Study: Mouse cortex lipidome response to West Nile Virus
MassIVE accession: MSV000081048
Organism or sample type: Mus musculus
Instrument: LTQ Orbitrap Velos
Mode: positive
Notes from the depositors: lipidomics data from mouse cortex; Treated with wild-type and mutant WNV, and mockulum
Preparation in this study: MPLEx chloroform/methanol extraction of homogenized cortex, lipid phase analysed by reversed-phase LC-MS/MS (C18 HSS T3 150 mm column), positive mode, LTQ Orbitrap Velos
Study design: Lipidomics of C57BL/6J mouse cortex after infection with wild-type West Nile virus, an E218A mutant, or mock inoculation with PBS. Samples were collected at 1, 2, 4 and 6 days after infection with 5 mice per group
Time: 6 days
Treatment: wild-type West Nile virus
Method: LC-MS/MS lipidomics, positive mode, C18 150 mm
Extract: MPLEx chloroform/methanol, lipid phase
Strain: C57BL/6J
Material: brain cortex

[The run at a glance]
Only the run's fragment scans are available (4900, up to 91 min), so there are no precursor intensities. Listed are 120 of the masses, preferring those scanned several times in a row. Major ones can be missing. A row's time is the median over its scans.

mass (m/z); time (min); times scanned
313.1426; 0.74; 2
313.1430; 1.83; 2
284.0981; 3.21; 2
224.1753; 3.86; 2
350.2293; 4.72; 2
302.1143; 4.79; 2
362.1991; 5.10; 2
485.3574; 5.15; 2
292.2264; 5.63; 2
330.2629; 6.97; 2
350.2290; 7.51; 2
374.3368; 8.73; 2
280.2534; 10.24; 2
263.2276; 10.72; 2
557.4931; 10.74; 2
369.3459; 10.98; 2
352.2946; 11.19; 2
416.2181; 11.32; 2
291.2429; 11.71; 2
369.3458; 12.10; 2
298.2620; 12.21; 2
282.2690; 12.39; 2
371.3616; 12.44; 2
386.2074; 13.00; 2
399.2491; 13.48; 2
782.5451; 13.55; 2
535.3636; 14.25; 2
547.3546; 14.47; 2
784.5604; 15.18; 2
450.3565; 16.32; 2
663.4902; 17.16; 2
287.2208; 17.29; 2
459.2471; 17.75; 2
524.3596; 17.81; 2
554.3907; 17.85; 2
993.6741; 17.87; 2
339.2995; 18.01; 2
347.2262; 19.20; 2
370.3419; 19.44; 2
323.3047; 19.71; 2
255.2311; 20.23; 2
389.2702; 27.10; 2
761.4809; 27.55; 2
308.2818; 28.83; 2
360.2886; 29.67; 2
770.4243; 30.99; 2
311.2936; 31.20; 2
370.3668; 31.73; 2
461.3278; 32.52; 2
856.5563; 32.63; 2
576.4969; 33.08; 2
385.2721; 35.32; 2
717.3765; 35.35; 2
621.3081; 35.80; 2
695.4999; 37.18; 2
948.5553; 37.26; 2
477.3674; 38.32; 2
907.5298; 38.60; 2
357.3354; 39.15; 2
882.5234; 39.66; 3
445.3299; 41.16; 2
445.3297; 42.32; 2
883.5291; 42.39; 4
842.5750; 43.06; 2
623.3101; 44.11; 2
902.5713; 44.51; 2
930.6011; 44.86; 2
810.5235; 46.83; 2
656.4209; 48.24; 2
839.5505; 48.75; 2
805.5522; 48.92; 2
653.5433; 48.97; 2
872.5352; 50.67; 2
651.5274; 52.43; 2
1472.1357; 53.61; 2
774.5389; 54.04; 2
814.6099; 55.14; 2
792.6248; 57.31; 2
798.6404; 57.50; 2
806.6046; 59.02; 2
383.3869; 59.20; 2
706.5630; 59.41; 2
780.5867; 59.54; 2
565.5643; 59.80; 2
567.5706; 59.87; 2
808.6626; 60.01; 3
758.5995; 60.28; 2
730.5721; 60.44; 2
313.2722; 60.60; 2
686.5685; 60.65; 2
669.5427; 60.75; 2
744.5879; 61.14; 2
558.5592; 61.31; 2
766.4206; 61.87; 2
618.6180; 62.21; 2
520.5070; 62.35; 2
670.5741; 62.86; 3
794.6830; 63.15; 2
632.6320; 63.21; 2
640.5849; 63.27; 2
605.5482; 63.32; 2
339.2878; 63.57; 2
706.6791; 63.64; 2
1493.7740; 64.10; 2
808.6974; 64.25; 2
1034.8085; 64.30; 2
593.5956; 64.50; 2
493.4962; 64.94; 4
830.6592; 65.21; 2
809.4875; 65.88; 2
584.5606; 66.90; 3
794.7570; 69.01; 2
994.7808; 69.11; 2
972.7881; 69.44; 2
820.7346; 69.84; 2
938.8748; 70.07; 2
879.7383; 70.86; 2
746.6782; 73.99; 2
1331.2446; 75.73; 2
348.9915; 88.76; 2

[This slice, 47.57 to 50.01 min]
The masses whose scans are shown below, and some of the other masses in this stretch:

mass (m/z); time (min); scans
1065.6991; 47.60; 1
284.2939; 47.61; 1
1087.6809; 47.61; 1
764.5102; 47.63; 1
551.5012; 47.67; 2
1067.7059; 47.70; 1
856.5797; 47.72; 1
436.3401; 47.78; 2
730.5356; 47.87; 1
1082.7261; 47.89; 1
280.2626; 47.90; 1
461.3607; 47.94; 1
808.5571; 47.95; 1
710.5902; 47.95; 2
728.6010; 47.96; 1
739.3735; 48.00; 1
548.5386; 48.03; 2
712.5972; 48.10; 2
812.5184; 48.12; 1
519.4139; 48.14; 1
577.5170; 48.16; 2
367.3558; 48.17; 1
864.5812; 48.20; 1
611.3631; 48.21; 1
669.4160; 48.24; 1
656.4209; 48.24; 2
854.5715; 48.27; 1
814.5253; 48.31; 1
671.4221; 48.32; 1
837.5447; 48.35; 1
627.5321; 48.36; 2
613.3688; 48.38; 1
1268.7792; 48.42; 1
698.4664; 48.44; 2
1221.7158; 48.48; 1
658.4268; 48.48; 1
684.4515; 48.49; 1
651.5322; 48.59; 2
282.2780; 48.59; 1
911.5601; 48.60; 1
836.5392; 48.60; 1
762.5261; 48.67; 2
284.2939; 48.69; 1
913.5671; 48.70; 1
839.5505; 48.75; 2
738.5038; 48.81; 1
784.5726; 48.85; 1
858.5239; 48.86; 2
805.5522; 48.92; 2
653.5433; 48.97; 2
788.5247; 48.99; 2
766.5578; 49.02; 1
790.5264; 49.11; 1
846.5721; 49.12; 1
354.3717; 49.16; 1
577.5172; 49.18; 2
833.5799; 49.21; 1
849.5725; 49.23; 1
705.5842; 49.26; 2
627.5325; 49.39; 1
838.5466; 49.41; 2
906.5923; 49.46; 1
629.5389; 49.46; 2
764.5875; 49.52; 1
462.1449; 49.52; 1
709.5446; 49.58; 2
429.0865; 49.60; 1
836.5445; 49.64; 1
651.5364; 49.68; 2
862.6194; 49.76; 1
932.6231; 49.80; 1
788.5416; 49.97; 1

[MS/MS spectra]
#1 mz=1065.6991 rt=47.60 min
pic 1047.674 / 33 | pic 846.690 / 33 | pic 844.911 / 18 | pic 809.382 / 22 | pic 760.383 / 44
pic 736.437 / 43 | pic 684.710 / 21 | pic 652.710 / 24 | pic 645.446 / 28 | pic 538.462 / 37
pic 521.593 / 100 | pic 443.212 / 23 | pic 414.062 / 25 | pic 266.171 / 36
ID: Ion formula probably C54H101N2O18+. This ion alone may not settle the call.

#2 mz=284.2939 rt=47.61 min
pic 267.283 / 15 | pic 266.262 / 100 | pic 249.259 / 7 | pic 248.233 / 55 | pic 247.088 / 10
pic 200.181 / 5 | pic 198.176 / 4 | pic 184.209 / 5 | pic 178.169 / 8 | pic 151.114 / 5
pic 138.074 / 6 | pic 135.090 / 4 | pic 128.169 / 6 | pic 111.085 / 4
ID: Ion formula probably C18H38NO+.

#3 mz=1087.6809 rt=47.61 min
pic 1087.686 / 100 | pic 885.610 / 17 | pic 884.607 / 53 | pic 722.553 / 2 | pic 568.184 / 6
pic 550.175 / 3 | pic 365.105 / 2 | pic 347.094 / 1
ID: Tentatively CCCCCCCCCCCCCC=CC(O)C(COC1OC(CO)C(OC2OC(CO)C(O)C(OC3OC(CO)C(O)C(O)C3NC(C)=O)C2O)C(O)C1O)NC(=O)CCCCCCCCCCCCCCC or a related isomer (C54H100N2O18, [M+Na]+). Likely class: Sphingolipids.
Candidates for C54H100N2O18 [M+Na]+, with the chance of each: CCCCCCCCCCCCCC=CC(O)C(COC1OC(CO)C(OC2OC(CO)C(O)C(OC3OC(CO)C(O)C(O)C3NC(C)=O)C2O)C(O)C1O)NC(=O)CCCCCCCCCCCCCCC (0.11) | GA2 d18:1/16:0, CCCCCCCCCCCCCC=CC(O)C(COC1OC(CO)C(OC2OC(CO)C(OC3OC(CO)C(O)C(O)C3NC(C)=O)C(O)C2O)C(O)C1O)NC(=O)CCCCCCCCCCCCCCC (0.08) | GA2 d18:0/16:1, CCCCCCC=CCCCCCCCC(=O)NC(COC1OC(CO)C(OC2OC(CO)C(OC3OC(CO)C(O)C(O)C3NC(C)=O)C(O)C2O)C(O)C1O)C(O)CCCCCCCCCCCCCCC (0.08) | GA2 d20:0/14:1, CCCCC=CCCCCCCCC(=O)NC(COC1OC(CO)C(OC2OC(CO)C(OC3OC(CO)C(O)C(O)C3NC(C)=O)C(O)C2O)C(O)C1O)C(O)CCCCCCCCCCCCCCCCC (0.04) | other (0.69)
Peak assignments: m/z 1087.686 precursor | m/z 884.607 C46H87NNaO13+

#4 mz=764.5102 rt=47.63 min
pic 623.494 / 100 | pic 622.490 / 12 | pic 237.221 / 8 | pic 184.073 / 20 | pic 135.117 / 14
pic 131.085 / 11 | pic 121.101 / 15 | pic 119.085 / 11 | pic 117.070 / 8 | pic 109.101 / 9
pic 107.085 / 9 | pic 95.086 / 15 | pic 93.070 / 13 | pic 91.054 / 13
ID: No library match. No formula scored well. Mass differences fit C2H8NO4P to 623.494. Fragments with one fitting formula: 135.117 C10H15+, 131.085 C10H11+, 121.101 C9H13+, 119.085 C9H11+, 117.070 C9H9+, 109.101 C8H13+, 107.085 C8H11+, 95.086 C7H11+, 93.070 C7H9+, 91.054 C7H7+.

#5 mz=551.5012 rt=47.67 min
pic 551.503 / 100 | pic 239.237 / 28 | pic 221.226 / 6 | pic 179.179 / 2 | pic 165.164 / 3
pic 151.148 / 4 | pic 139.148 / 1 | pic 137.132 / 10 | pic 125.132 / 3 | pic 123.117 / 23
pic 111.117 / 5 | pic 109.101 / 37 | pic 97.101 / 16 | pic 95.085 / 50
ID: The ion is C35H67O4+. Likely class: Glycerolipids.
Peak assignments: m/z 551.503 precursor | m/z 239.237 C16H31O+ | m/z 221.226 C16H29+ | m/z 165.164 C12H21+ | m/z 151.148 C11H19+ | m/z 137.132 C10H17+ | m/z 125.132 C9H17+ | m/z 123.117 C9H15+ | m/z 111.117 C8H15+ | m/z 109.101 C8H13+ | m/z 97.101 C7H13+ | m/z 95.085 C7H11+

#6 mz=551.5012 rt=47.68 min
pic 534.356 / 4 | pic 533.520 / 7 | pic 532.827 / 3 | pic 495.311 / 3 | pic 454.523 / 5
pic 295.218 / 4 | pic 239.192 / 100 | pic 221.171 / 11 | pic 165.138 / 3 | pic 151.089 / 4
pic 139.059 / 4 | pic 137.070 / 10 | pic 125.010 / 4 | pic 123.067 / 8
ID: The ion is C35H67O4+. A better scan would help confirm this.

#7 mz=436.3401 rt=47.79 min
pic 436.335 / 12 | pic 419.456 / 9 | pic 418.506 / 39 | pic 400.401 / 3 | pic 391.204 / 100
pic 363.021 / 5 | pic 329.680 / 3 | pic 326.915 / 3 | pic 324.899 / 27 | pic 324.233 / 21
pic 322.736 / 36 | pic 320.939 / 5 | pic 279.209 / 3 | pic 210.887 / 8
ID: Ion formula probably C26H46NO4+. A better scan would help confirm this. Some main peaks are unassigned, so the spectrum may be mixed.

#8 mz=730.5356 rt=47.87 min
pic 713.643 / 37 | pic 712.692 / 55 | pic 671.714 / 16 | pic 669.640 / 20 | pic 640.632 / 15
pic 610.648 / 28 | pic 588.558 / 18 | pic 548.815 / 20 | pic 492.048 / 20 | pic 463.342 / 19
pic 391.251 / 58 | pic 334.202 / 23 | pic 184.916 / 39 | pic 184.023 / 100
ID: Ion formula probably C40H77NO8P+.

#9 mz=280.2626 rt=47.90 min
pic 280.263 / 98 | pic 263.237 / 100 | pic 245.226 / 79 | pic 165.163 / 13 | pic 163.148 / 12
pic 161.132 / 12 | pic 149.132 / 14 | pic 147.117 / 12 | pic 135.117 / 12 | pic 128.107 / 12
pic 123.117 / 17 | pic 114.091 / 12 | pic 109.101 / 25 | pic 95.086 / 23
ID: Likely the lipid FA 18:2 amide (C18H33NO, [M+H]+).
Peak assignments: m/z 280.263 precursor | m/z 263.237 C18H31O+ (NH3 lost) | m/z 245.226 C18H29+ (H2O + NH3 lost) | m/z 165.163 C12H21+ | m/z 163.148 C12H19+ | m/z 149.132 C11H17+ | m/z 147.117 C11H15+ | m/z 135.117 C10H15+ | m/z 128.107 C7H14NO+ | m/z 123.117 C9H15+ | m/z 114.091 C6H12NO+ | m/z 109.101 C8H13+ | m/z 95.086 C7H11+

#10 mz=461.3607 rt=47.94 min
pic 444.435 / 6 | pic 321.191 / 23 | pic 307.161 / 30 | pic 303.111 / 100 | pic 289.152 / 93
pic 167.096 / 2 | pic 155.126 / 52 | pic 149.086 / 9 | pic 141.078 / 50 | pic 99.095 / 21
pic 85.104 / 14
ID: The ion is C29H49O4+. A better scan would help confirm this. Some main peaks are unassigned, so the spectrum may be mixed.

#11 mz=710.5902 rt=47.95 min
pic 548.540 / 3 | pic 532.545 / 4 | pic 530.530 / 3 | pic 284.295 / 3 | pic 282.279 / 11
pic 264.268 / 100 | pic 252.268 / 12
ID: C42H80NO7+; most likely C42H81NO8 as [M+H-H2O]+. No structure assigned. Likely class: Sphingolipids.
Peak assignments: m/z 282.279 C18H36NO+ | m/z 264.268 C18H34N+ | m/z 252.268 C17H34N+

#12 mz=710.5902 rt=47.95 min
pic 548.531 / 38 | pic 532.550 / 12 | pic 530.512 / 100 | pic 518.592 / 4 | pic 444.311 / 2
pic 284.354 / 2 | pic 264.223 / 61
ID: C42H80NO7+; most likely C42H81NO8 as [M+H-H2O]+. No structure assigned. A better scan would help confirm this.
Peak assignments: m/z 548.531 C40H68+• | m/z 530.512 C32H68NO4+

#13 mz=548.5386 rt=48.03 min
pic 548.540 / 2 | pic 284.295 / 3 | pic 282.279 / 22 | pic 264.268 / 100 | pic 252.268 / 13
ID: The fragments point to ceramide: Cer 18:1;O2/18:0, C36H71NO3, [M+H-H2O]+. Double-bond positions are not determined.
Peak assignments: m/z 548.540 precursor | m/z 282.279 C18H36NO+ | m/z 264.268 C18H34N+ | m/z 252.268 C17H34N+

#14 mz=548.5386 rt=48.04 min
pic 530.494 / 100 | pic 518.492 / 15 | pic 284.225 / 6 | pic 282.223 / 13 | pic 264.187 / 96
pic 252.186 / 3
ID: The ion is C36H70NO2+. A better scan would help confirm this.

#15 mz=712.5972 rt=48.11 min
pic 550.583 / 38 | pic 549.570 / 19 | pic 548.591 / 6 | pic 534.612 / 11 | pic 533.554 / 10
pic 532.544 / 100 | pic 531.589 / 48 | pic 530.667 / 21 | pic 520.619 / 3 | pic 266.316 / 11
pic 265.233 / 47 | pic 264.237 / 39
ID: Ion formula probably C42H80NO7+. The selected precursor is its M+2 isotope peak.

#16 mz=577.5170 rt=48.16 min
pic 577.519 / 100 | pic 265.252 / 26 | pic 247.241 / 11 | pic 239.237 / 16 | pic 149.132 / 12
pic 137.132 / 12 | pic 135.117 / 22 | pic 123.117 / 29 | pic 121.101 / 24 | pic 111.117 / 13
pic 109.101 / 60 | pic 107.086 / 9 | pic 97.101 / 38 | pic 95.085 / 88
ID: The ion is C37H69O4+. Likely class: Glycerolipids.
Peak assignments: m/z 577.519 precursor | m/z 265.252 C18H33O+ | m/z 247.241 C18H31+ | m/z 239.237 C16H31O+ | m/z 149.132 C11H17+ | m/z 137.132 C10H17+ | m/z 135.117 C10H15+ | m/z 123.117 C9H15+ | m/z 121.101 C9H13+ | m/z 111.117 C8H15+ | m/z 109.101 C8H13+ | m/z 107.086 C8H11+ | m/z 97.101 C7H13+ | m/z 95.085 C7H11+

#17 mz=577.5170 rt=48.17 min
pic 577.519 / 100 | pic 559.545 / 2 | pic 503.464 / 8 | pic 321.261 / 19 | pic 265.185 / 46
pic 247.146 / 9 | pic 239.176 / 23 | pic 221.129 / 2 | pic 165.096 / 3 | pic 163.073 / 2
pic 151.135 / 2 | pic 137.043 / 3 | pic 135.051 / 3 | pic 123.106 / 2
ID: The ion is C37H69O4+. A better scan would help confirm this.

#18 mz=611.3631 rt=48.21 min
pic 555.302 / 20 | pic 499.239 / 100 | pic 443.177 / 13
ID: Ion formula probably C40H52O3P+. Likely class: Benzene and substituted derivatives.
Candidates for C40H51O3P [M+H]+, with the chance of each: CC(C)(C)c1ccc(OP(Oc2ccc(-c3ccccc3)cc2)Oc2ccc(C(C)(C)C)cc2C(C)(C)C)c(C(C)(C)C)c1 (in silico) (0.10) | other (0.90)
Peak assignments: m/z 555.302 C36H44O3P+ (C4H8 lost) | m/z 499.239 C32H36O3P+ | m/z 443.177 C28H28O3P+

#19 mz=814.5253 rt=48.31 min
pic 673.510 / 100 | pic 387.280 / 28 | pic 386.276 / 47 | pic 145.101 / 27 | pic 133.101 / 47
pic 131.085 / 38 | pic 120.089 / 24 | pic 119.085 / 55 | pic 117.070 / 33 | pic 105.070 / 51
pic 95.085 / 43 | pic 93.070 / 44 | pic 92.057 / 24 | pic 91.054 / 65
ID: Ion formula probably C47H75NO8P+. Likely class: Glycerophospholipids. The selected precursor is its M+2 isotope peak.

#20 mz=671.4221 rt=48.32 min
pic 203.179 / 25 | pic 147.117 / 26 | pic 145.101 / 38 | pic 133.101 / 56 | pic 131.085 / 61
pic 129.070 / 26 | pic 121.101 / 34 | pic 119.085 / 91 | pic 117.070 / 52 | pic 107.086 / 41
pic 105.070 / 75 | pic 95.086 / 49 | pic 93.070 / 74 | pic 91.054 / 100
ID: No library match. Ranked ion formulas (unconfirmed): C50H55O+ 0.09. Fragments with one fitting formula: 147.117 C11H15+, 145.101 C11H13+, 133.101 C10H13+, 131.085 C10H11+, 129.070 C10H9+, 121.101 C9H13+, 119.085 C9H11+, 117.070 C9H9+, 107.086 C8H11+, 105.070 C8H9+, 95.086 C7H11+, 93.070 C7H9+, 91.054 C7H7+.

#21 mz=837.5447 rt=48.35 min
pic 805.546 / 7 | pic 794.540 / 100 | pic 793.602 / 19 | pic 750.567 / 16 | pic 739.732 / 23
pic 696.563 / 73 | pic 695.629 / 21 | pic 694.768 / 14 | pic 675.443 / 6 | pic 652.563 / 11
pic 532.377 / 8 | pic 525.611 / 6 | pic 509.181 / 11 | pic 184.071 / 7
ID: Ion formula probably C46H79NO10P+. The selected precursor is its M+1 isotope peak.

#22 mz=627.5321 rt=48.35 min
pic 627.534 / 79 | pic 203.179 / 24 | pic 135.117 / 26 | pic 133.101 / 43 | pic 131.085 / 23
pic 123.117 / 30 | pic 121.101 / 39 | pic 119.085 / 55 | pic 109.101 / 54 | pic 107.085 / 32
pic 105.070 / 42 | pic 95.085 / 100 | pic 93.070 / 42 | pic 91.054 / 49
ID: C41H71O4+; most likely C41H72O5 as [M+H-H2O]+. No structure assigned. Likely class: Glycerolipids.
Peak assignments: m/z 627.534 precursor | m/z 203.179 C15H23+ | m/z 135.117 C10H15+ | m/z 133.101 C10H13+ | m/z 131.085 C10H11+ | m/z 123.117 C9H15+ | m/z 121.101 C9H13+ | m/z 119.085 C9H11+ | m/z 109.101 C8H13+ | m/z 107.085 C8H11+ | m/z 105.070 C8H9+ | m/z 95.085 C7H11+ | m/z 93.070 C7H9+ | m/z 91.054 C7H7+

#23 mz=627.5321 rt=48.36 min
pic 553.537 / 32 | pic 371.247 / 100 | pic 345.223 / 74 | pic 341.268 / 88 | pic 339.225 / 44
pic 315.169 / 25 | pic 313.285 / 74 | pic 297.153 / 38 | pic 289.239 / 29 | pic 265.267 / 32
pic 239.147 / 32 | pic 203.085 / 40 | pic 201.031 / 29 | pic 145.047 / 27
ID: The ion is C41H71O4+. A better scan would help confirm this. Some main peaks are unassigned, so the spectrum may be mixed.

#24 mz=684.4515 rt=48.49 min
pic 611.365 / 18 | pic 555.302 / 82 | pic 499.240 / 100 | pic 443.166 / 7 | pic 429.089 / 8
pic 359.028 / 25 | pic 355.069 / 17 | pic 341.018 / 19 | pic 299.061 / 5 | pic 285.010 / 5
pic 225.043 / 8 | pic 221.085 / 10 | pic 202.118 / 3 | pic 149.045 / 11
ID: Reads as siloxane background ion.

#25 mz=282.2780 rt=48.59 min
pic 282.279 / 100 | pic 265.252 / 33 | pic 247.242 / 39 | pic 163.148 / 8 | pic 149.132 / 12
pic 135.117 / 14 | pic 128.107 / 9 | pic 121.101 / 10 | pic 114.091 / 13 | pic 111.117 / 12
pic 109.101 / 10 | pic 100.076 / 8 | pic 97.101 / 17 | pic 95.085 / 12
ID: A weak lead: FA 18:1 amide, C18H35NO, [M+H]+.
Peak assignments: m/z 282.279 precursor | m/z 265.252 C18H33O+ (NH3 lost) | m/z 247.242 C18H31+ (H2O + NH3 lost) | m/z 149.132 C11H17+ | m/z 135.117 C10H15+ | m/z 128.107 C7H14NO+ | m/z 121.101 C9H13+ | m/z 114.091 C6H12NO+ | m/z 111.117 C8H15+ | m/z 109.101 C8H13+ | m/z 100.076 C5H10NO+ | m/z 97.101 C7H13+ | m/z 95.085 C7H11+

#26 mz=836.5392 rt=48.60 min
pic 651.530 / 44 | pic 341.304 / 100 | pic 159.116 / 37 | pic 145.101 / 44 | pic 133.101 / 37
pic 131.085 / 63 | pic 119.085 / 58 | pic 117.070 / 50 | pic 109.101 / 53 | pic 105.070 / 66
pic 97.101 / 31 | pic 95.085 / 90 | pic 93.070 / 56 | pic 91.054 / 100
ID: Lipid: PS 40:6 (C46H78NO10P, [M+H]+).
Peak assignments: m/z 341.304 C21H41O3+ | m/z 159.116 C12H15+ | m/z 145.101 C11H13+ | m/z 133.101 C10H13+ | m/z 131.085 C10H11+ | m/z 119.085 C9H11+ | m/z 117.070 C9H9+ | m/z 109.101 C8H13+ | m/z 105.070 C8H9+ | m/z 97.101 C7H13+ | m/z 95.085 C7H11+ | m/z 93.070 C7H9+ | m/z 91.054 C7H7+

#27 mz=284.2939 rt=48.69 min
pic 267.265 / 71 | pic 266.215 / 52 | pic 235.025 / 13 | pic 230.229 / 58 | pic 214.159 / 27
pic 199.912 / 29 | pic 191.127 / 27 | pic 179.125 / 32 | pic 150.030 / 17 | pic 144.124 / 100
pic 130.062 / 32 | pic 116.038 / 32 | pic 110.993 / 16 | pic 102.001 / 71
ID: The ion is C18H38NO+.

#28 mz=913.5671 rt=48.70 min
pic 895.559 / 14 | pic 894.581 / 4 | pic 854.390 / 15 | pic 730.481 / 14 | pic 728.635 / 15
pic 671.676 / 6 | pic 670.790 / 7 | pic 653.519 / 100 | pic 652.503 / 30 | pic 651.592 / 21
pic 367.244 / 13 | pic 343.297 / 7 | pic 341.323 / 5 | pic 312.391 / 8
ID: A weak lead: PI 40:6, C49H83O13P, [M+H]+. The selected precursor is its M+2 isotope peak.

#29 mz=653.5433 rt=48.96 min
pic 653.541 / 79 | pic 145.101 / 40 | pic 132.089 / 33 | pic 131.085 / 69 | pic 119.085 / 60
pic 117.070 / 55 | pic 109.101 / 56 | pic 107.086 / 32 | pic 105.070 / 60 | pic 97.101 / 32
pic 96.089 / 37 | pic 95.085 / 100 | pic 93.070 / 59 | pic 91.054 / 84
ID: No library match. Ranked ion formulas (unconfirmed): C38H73N2O6+ 0.23. Fragments with one fitting formula: 145.101 C11H13+, 131.085 C10H11+, 119.085 C9H11+, 117.070 C9H9+, 109.101 C8H13+, 107.086 C8H11+, 105.070 C8H9+, 97.101 C7H13+, 95.085 C7H11+, 93.070 C7H9+, 91.054 C7H7+.

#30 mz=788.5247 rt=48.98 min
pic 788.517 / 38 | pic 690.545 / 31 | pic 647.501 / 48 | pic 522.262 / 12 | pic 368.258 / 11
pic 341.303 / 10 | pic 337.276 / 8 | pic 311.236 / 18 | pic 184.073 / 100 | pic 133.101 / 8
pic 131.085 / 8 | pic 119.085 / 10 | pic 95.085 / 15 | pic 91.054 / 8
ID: The ion is C45H75NO8P+. Likely class: Glycerophospholipids.
Peak assignments: m/z 788.517 precursor | m/z 690.545 C45H72NO4+ (H3PO4 lost) | m/z 522.262 C27H41NO7P+ | m/z 368.258 C24H34NO2+ | m/z 341.303 C21H41O3+ | m/z 311.236 C22H31O+ | m/z 184.073 C5H15NO4P+ | m/z 133.101 C10H13+ | m/z 131.085 C10H11+ | m/z 119.085 C9H11+ | m/z 95.085 C7H11+ | m/z 91.054 C7H7+

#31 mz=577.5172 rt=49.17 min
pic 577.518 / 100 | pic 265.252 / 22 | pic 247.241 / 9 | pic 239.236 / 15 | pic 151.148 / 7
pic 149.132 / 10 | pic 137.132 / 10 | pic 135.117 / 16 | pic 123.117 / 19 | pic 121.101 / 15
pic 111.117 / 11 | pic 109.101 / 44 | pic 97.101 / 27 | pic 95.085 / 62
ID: The ion is C37H69O4+. Likely class: Glycerolipids.
Peak assignments: m/z 577.518 precursor | m/z 265.252 C18H33O+ | m/z 247.241 C18H31+ | m/z 239.236 C16H31O+ | m/z 151.148 C11H19+ | m/z 149.132 C11H17+ | m/z 137.132 C10H17+ | m/z 135.117 C10H15+ | m/z 123.117 C9H15+ | m/z 121.101 C9H13+ | m/z 111.117 C8H15+ | m/z 109.101 C8H13+ | m/z 97.101 C7H13+ | m/z 95.085 C7H11+

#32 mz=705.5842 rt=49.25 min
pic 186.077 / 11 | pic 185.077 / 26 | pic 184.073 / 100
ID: [M+H]+ of SM 34:0;O2, C39H81N2O6P.
Peak assignments: m/z 184.073 C5H15NO4P+

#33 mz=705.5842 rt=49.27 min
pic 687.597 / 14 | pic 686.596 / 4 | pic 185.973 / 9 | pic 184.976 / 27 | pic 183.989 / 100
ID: The ion is C39H82N2O6P+. A better scan would help confirm this.

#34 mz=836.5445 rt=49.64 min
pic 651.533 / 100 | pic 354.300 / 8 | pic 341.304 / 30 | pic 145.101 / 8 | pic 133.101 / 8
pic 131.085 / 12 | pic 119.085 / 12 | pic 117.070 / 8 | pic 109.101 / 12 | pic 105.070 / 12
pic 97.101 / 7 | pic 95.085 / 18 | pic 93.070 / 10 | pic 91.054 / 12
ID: phosphatidylserine; PS 40:6; C46H78NO10P; [M+H]+.
Peak assignments: m/z 354.300 C21H40NO3+ | m/z 341.304 C21H41O3+ | m/z 145.101 C11H13+ | m/z 133.101 C10H13+ | m/z 131.085 C10H11+ | m/z 119.085 C9H11+ | m/z 117.070 C9H9+ | m/z 109.101 C8H13+ | m/z 105.070 C8H9+ | m/z 97.101 C7H13+ | m/z 95.085 C7H11+ | m/z 93.070 C7H9+ | m/z 91.054 C7H7+

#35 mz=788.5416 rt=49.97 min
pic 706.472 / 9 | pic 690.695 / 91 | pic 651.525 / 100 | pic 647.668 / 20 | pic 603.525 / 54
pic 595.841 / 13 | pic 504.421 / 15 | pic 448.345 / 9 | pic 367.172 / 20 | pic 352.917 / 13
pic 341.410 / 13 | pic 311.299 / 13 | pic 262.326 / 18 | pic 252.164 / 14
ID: Ion formula probably C42H79NO10P+.

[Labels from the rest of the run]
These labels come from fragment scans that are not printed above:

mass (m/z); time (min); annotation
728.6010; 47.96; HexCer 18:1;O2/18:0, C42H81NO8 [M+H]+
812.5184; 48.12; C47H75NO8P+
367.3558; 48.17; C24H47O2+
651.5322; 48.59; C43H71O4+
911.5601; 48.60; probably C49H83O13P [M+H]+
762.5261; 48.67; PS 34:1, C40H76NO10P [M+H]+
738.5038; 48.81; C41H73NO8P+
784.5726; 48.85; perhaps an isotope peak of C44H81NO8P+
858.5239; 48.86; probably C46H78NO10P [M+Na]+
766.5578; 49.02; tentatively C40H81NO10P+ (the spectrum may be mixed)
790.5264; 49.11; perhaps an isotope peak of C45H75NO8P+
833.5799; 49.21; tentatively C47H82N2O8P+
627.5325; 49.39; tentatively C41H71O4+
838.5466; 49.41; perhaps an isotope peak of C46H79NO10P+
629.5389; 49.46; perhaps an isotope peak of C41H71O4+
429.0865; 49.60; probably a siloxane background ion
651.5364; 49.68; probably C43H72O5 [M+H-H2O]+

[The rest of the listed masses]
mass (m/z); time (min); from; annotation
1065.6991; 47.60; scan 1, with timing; probably [M+H]+ of the molecule that gives 1087.6809 (C54H100N2O18)
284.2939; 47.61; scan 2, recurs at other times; tentatively C18H38NO+ (perhaps background, or a peak's tail)
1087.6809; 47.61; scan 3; tentatively CCCCCCCCCCCCCC=CC(O)C(COC1OC(CO)C(OC2OC(CO)C(O)C(OC3OC(CO)C(O)C(O)C3NC(C)=O)C2O)C(O)C1O)NC(=O)CCCCCCCCCCCCCCC or an isomer, C54H100N2O18 [M+Na]+
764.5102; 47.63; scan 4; unassigned
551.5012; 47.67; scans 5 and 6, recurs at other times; C35H67O4+ (perhaps background, or a peak's tail)
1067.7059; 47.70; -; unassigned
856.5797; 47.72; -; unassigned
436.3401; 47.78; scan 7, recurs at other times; tentatively C26H46NO4+ (the spectrum may be mixed) (perhaps background, or a peak's tail)
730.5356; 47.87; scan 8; tentatively C40H77NO8P+
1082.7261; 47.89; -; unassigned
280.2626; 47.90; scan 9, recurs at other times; likely FA 18:2 amide, C18H33NO [M+H]+ (perhaps background, or a peak's tail)
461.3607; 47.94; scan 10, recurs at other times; probably C29H49O4+ (the spectrum may be mixed) (perhaps background, or a peak's tail)
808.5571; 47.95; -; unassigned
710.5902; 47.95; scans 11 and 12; probably C42H81NO8 [M+H-H2O]+
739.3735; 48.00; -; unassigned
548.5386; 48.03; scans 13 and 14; Cer 18:1;O2/18:0, C36H71NO3 [M+H-H2O]+
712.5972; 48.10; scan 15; perhaps an isotope peak of C42H80NO7+
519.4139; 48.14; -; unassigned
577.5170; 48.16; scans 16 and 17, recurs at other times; C37H69O4+ (perhaps background, or a peak's tail)
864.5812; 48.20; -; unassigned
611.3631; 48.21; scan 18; tentatively C40H52O3P+
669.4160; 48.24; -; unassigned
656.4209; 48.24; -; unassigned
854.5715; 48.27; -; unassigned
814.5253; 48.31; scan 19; perhaps an isotope peak of C47H75NO8P+
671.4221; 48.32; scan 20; unassigned
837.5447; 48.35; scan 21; perhaps an isotope peak of C46H79NO10P+
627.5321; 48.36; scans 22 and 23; probably C41H72O5 [M+H-H2O]+
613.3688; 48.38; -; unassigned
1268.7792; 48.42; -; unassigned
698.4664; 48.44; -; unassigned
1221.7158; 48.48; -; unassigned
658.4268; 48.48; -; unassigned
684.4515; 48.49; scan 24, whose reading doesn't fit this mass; unassigned
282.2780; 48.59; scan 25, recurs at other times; tentatively FA 18:1 amide, C18H35NO [M+H]+, usually a lab contaminant (perhaps background, or a peak's tail)
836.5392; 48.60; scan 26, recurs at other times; PS 40:6, C46H78NO10P [M+H]+ (perhaps background, or a peak's tail)
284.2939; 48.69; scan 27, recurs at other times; probably C18H38NO+ (perhaps background, or a peak's tail)
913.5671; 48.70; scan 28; perhaps an isotope peak of C49H84O13P+
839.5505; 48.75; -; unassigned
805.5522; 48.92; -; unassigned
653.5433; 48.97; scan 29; unassigned
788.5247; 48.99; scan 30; C45H75NO8P+
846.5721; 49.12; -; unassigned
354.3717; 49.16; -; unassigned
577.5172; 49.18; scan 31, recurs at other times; C37H69O4+ (perhaps background, or a peak's tail)
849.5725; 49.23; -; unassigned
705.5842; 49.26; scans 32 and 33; SM 34:0;O2, C39H81N2O6P [M+H]+
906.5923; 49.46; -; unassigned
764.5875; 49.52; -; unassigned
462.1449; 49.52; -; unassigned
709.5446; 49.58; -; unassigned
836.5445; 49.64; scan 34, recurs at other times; PS 40:6, C46H78NO10P [M+H]+ (perhaps background, or a peak's tail)
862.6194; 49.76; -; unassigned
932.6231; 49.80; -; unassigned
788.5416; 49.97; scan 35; tentatively C42H79NO10P+

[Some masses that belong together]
- At 47.61 min, 2 masses probably come from one molecule, tentatively CCCCCCCCCCCCCC=CC(O)C(COC1OC(CO)C(OC2OC(CO)C(O)C(OC3OC(CO)C(O)C(O)C3NC(C)=O)C2O)C(O)C1O)NC(=O)CCCCCCCCCCCCCCC or an isomer (C54H100N2O18): 1087.6809 [M+Na]+ and 1065.6991 [M+H]+.